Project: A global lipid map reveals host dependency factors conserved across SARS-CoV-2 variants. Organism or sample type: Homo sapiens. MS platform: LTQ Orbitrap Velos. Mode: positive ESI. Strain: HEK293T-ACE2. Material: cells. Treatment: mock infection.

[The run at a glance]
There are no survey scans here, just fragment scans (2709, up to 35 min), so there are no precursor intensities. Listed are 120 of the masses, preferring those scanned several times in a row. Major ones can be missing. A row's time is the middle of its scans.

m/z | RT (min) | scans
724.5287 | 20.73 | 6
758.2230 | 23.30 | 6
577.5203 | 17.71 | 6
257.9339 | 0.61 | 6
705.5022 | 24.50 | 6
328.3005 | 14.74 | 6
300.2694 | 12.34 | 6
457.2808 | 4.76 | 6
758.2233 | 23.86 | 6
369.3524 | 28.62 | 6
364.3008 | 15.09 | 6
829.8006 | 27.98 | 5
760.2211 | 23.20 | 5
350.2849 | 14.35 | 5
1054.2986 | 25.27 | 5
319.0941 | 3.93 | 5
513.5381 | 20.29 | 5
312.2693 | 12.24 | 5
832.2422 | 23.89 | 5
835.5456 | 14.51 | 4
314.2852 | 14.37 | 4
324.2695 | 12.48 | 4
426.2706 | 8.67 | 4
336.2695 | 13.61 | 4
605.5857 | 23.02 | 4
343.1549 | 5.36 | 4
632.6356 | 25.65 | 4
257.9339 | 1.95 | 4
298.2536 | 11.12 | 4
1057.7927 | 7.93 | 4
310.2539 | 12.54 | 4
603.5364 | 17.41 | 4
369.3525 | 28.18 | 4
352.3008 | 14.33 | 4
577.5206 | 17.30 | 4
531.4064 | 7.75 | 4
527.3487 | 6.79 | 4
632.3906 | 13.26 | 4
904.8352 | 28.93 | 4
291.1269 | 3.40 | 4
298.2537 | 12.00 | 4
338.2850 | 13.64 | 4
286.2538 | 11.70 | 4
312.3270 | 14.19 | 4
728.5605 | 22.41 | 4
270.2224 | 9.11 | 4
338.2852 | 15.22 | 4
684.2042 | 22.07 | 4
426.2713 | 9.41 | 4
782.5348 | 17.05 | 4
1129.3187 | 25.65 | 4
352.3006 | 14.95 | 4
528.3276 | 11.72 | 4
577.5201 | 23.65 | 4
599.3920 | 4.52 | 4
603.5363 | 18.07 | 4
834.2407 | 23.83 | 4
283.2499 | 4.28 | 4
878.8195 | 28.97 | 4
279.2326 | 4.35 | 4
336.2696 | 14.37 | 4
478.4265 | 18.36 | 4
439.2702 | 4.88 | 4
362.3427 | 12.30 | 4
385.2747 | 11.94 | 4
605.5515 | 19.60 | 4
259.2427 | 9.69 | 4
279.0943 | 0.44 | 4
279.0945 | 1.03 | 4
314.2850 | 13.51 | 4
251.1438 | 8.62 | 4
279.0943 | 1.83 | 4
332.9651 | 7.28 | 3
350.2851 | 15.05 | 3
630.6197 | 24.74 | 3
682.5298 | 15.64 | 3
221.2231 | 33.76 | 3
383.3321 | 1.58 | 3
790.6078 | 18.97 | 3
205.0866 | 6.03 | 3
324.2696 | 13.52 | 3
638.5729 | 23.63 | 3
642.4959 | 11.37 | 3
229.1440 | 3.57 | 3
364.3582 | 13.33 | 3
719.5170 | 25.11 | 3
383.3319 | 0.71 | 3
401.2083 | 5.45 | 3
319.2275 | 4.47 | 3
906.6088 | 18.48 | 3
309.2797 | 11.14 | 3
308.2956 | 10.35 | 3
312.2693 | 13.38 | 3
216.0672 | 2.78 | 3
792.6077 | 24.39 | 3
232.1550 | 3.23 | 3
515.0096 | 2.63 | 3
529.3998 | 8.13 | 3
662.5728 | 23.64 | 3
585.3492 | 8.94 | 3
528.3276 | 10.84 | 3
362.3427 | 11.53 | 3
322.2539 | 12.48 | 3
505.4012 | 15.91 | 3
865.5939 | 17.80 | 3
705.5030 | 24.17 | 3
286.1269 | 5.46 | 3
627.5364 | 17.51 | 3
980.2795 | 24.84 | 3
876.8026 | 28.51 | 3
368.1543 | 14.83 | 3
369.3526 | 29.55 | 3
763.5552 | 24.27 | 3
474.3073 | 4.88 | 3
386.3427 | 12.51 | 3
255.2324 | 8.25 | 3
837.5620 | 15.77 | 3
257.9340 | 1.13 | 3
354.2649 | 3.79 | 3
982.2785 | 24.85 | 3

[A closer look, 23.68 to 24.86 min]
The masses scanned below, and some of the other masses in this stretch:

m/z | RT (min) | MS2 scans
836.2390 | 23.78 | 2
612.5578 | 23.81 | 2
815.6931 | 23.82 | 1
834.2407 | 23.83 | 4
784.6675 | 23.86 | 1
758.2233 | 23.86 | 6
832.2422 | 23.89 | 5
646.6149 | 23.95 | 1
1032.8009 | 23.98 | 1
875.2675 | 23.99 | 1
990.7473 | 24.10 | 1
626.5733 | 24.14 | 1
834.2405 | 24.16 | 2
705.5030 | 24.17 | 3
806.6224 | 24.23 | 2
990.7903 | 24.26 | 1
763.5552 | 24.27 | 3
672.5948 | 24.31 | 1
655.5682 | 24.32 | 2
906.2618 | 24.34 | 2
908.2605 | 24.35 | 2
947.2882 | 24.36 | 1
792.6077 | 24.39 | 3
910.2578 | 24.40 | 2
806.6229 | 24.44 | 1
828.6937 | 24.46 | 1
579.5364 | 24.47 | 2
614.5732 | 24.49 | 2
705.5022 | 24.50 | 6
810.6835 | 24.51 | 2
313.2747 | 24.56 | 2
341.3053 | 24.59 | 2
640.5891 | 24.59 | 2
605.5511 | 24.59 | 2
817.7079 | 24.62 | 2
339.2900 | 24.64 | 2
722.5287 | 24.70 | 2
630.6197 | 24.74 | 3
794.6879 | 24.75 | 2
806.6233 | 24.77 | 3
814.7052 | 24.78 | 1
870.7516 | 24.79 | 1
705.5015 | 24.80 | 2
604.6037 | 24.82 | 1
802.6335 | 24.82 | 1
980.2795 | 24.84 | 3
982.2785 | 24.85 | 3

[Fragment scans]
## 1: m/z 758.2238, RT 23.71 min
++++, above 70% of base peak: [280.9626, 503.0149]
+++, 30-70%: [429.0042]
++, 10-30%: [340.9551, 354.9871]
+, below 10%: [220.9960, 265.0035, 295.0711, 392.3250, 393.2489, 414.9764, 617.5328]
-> Likely siloxane background ion. This scan alone may not settle the call. (p = 0.93)

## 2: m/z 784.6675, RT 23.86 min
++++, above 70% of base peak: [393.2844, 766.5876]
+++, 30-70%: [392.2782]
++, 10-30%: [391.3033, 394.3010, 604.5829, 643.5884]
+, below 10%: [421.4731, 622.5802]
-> Ion formula probably C46H90NO8+. This scan alone may not settle the call. (p = 0.75).
Peaks:
m/z 393.2844 C20H41O7+
m/z 604.5829 C43H74N+
m/z 622.5802 C39H76NO4+
m/z 643.5884 C39H79O6+

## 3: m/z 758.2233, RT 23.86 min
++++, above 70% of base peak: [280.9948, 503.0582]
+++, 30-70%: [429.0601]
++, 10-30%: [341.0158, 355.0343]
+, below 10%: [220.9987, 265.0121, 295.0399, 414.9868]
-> Likely siloxane background ion. This scan alone may not settle the call. (p = 0.93)

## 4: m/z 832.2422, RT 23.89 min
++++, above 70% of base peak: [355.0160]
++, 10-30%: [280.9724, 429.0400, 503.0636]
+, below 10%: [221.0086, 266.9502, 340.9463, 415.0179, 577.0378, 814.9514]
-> Likely siloxane background ion. This scan alone may not settle the call. (p = 0.93)

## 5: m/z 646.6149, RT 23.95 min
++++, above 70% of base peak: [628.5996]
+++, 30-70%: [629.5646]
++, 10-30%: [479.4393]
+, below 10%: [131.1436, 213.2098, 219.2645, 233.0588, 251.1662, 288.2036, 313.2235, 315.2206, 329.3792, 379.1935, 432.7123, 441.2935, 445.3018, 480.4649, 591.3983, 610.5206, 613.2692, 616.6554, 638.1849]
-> Ion formula probably C42H80NO3+.

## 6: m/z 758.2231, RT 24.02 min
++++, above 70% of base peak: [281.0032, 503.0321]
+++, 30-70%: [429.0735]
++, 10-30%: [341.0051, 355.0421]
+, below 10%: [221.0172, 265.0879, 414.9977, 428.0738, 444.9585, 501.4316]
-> Likely siloxane background ion. This scan alone may not settle the call. (p = 0.93)

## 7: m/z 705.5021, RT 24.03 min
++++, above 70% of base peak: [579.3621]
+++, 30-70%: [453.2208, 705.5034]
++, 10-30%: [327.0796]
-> Ion formula probably C45H70O4P+. This scan alone may not settle the call. (p = 0.71).
Ranked candidates for C45H69O4P [M+H]+:
tris(4-nonylphenyl) phosphate, CCCCCCCCCc1ccc(OP(=O)(Oc2ccc(CCCCCCCCC)cc2)Oc2ccc(CCCCCCCCC)cc2)cc1: 0.05
tris(2-nonylphenyl) phosphate, CCCCCCCCCc1ccccc1OP(=O)(Oc1ccccc1CCCCCCCCC)Oc1ccccc1CCCCCCCCC: 0.05
none of these: 0.90
Peaks:
m/z 327.0796 C18H16O4P+
m/z 453.2208 C27H34O4P+
m/z 579.3621 C36H52O4P+
m/z 705.5034 C45H70O4P+ (precursor)

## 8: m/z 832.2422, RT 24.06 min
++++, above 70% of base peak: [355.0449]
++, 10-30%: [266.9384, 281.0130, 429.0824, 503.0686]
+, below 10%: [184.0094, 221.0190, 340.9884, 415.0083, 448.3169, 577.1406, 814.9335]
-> Likely siloxane background ion. This scan alone may not settle the call. (p = 0.93)

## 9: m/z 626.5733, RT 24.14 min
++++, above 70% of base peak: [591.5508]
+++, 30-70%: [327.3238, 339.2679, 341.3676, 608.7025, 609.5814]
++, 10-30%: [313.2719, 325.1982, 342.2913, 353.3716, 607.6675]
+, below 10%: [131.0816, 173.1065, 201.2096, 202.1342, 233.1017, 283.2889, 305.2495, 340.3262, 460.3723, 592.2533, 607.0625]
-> Ion formula probably C38H76NO5+. Some main peaks are unassigned, so the spectrum may be mixed.

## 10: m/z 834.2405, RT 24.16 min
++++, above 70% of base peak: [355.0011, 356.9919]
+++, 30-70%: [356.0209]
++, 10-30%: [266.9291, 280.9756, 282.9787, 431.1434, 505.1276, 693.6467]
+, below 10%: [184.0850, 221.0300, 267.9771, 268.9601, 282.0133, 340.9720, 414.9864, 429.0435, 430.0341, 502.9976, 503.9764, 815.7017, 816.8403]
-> Likely siloxane background ion. This scan alone may not settle the call. (p = 0.93)

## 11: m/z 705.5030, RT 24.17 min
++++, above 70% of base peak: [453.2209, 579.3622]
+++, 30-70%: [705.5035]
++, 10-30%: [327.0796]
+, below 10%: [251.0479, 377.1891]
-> Ion formula probably C45H70O4P+. This scan alone may not settle the call. (p = 0.71).
Ranked candidates for C45H69O4P [M+H]+:
tris(4-nonylphenyl) phosphate, CCCCCCCCCc1ccc(OP(=O)(Oc2ccc(CCCCCCCCC)cc2)Oc2ccc(CCCCCCCCC)cc2)cc1: 0.05
tris(2-nonylphenyl) phosphate, CCCCCCCCCc1ccccc1OP(=O)(Oc1ccccc1CCCCCCCCC)Oc1ccccc1CCCCCCCCC: 0.05
none of these: 0.90
Peaks:
m/z 327.0796 C18H16O4P+
m/z 453.2209 C27H34O4P+
m/z 579.3622 C36H52O4P+
m/z 705.5035 C45H70O4P+ (precursor)

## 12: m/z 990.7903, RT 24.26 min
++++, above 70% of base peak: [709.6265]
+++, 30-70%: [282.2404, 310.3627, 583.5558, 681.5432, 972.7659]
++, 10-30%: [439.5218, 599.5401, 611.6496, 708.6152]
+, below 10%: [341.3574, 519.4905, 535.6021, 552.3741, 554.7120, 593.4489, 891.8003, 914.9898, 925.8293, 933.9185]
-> Ion formula probably C59H109NO8P+. This scan alone may not settle the call. (p = 0.71).
Peaks:
m/z 599.5401 C40H71O3+
m/z 611.6496 C44H83+
m/z 681.5432 C37H78O8P+
m/z 709.6265 C44H86O4P+

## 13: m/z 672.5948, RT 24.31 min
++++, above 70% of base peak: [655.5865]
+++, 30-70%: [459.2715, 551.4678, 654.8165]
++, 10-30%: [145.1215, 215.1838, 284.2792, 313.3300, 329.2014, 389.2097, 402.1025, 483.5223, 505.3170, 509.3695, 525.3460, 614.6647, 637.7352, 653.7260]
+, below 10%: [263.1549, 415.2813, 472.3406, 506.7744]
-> Ion formula probably C43H78NO4+. This scan alone may not settle the call. Some main peaks are unassigned, so the spectrum may be mixed.

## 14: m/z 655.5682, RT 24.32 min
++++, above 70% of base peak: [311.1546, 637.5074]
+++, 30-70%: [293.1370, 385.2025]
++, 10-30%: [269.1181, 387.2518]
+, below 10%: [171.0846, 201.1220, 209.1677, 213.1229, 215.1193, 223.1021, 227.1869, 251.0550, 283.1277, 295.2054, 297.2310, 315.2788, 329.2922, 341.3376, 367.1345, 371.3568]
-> The ion is C43H75O4+. This scan alone may not settle the call. Some main peaks are unassigned, so the spectrum may be mixed.

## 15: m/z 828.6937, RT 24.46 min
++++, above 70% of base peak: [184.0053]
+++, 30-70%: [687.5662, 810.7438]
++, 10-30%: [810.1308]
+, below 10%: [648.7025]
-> Ion formula probably C48H94NO9+. This scan alone may not settle the call. Some main peaks are unassigned, so the spectrum may be mixed.

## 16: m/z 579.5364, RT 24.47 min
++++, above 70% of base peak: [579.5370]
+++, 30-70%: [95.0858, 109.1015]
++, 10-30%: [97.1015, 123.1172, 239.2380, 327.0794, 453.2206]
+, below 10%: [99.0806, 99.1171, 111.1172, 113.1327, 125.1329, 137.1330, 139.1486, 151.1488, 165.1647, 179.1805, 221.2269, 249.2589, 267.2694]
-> Ion formula probably C37H71O4+.
Peaks:
m/z 95.0858 C7H11+
m/z 97.1015 C7H13+
m/z 99.1171 C7H15+
m/z 109.1015 C8H13+
m/z 111.1172 C8H15+
m/z 123.1172 C9H15+
m/z 125.1329 C9H17+
m/z 137.1330 C10H17+
m/z 151.1488 C11H19+
m/z 165.1647 C12H21+
m/z 221.2269 C16H29+
m/z 239.2380 C16H31O+
m/z 249.2589 C18H33+
m/z 267.2694 C18H35O+
m/z 579.5370 C37H71O4+ (precursor)

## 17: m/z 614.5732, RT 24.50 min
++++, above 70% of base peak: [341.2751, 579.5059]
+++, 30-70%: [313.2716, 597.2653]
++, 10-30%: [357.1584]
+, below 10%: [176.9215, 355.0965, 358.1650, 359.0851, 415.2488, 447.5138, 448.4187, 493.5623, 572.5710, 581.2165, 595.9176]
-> Ion formula probably C37H76NO5+. Some main peaks are unassigned, so the spectrum may be mixed.

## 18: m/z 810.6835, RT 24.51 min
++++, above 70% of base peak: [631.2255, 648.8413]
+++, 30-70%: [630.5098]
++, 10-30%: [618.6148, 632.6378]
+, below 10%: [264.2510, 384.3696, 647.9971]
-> Ion formula probably C48H92NO8+. Some main peaks are unassigned, so the spectrum may be mixed.

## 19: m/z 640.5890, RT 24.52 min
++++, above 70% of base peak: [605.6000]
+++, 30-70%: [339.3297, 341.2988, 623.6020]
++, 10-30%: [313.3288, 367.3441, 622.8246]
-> Ion formula probably C39H78NO5+. Some main peaks are unassigned, so the spectrum may be mixed.

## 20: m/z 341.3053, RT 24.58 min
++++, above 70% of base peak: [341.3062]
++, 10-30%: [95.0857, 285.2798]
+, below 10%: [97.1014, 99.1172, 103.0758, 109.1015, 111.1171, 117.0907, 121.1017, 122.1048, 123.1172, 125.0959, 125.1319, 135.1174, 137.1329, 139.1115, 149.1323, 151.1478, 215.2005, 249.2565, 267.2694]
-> The ion is C21H41O3+. (p = 1.00). Class: Glycerolipids.
Peaks:
m/z 95.0857 C7H11+
m/z 97.1014 C7H13+
m/z 99.1172 C7H15+
m/z 103.0758 C5H11O2+
m/z 109.1015 C8H13+
m/z 111.1171 C8H15+
m/z 117.0907 C6H13O2+
m/z 121.1017 C9H13+
m/z 123.1172 C9H15+
m/z 125.0959 C8H13O+
m/z 125.1319 C9H17+
m/z 135.1174 C10H15+
m/z 137.1329 C10H17+
m/z 139.1115 C9H15O+
m/z 149.1323 C11H17+
m/z 151.1478 C11H19+
m/z 215.2005 C13H27O2+
m/z 267.2694 C18H35O+ loss of C3H6O2
m/z 285.2798 C18H37O2+ loss of C3H4O
m/z 341.3062 C21H41O3+ (precursor)

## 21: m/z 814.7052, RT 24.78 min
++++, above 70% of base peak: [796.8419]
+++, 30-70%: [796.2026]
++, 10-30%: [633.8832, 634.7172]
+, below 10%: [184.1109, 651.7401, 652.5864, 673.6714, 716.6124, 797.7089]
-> The ion is C48H94NO8+. What was isolated is the M+2 isotope of that ion.

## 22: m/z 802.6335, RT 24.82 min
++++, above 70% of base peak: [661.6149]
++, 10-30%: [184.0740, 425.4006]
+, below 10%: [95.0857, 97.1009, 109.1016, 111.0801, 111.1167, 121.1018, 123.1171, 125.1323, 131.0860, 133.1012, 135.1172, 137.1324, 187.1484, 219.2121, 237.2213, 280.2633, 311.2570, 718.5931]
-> The ion is C45H89NO8P+. (p = 1.00). Class: Glycerophospholipids.
Peaks:
m/z 95.0857 C7H11+
m/z 97.1009 C7H13+
m/z 109.1016 C8H13+
m/z 111.1167 C8H15+
m/z 121.1018 C9H13+
m/z 123.1171 C9H15+
m/z 131.0860 C10H11+
m/z 135.1172 C10H15+
m/z 184.0740 C5H15NO4P+
m/z 219.2121 C16H27+
m/z 280.2633 C18H34NO+
m/z 425.4006 C27H53O3+
m/z 661.6149 C43H81O4+

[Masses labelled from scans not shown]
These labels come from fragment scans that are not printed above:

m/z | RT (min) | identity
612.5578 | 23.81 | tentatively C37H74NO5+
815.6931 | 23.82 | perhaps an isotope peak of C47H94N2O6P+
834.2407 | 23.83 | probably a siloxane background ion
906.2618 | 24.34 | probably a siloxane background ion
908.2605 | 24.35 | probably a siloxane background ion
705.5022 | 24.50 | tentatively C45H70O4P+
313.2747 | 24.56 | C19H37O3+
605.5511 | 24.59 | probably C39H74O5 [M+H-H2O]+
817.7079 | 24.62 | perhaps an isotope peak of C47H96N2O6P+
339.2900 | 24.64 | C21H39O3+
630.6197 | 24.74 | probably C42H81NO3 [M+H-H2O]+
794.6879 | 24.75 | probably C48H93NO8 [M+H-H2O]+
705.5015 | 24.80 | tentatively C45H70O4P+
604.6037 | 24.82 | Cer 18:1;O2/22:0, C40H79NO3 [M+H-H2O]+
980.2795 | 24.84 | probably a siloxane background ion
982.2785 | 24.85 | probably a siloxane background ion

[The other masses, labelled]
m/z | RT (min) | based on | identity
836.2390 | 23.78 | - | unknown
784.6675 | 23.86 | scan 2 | tentatively C46H90NO8+
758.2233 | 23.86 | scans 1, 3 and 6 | probably a siloxane background ion
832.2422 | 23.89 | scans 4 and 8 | probably a siloxane background ion
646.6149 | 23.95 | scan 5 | tentatively C42H80NO3+
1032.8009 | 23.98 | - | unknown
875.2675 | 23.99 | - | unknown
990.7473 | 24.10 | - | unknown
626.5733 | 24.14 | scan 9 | tentatively C38H76NO5+ (the spectrum may be mixed)
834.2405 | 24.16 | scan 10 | probably a siloxane background ion
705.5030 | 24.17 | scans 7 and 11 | tentatively C45H70O4P+
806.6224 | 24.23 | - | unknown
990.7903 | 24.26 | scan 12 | tentatively C59H109NO8P+
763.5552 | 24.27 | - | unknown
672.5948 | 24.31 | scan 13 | tentatively C43H78NO4+ (the spectrum may be mixed)
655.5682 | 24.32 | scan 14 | probably C43H75O4+ (the spectrum may be mixed)
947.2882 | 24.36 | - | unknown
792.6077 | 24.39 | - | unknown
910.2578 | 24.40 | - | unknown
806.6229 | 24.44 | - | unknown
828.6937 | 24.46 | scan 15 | tentatively C48H94NO9+ (the spectrum may be mixed)
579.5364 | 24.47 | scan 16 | tentatively C37H71O4+
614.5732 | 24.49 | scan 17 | tentatively C37H76NO5+ (the spectrum may be mixed)
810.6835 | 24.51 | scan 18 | tentatively C48H92NO8+ (the spectrum may be mixed)
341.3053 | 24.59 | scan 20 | C21H41O3+
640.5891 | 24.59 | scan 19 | tentatively C39H78NO5+ (the spectrum may be mixed)
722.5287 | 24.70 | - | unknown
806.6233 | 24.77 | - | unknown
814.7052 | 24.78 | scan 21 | perhaps an isotope peak of C48H94NO8+
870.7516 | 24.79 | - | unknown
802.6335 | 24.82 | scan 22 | C45H89NO8P+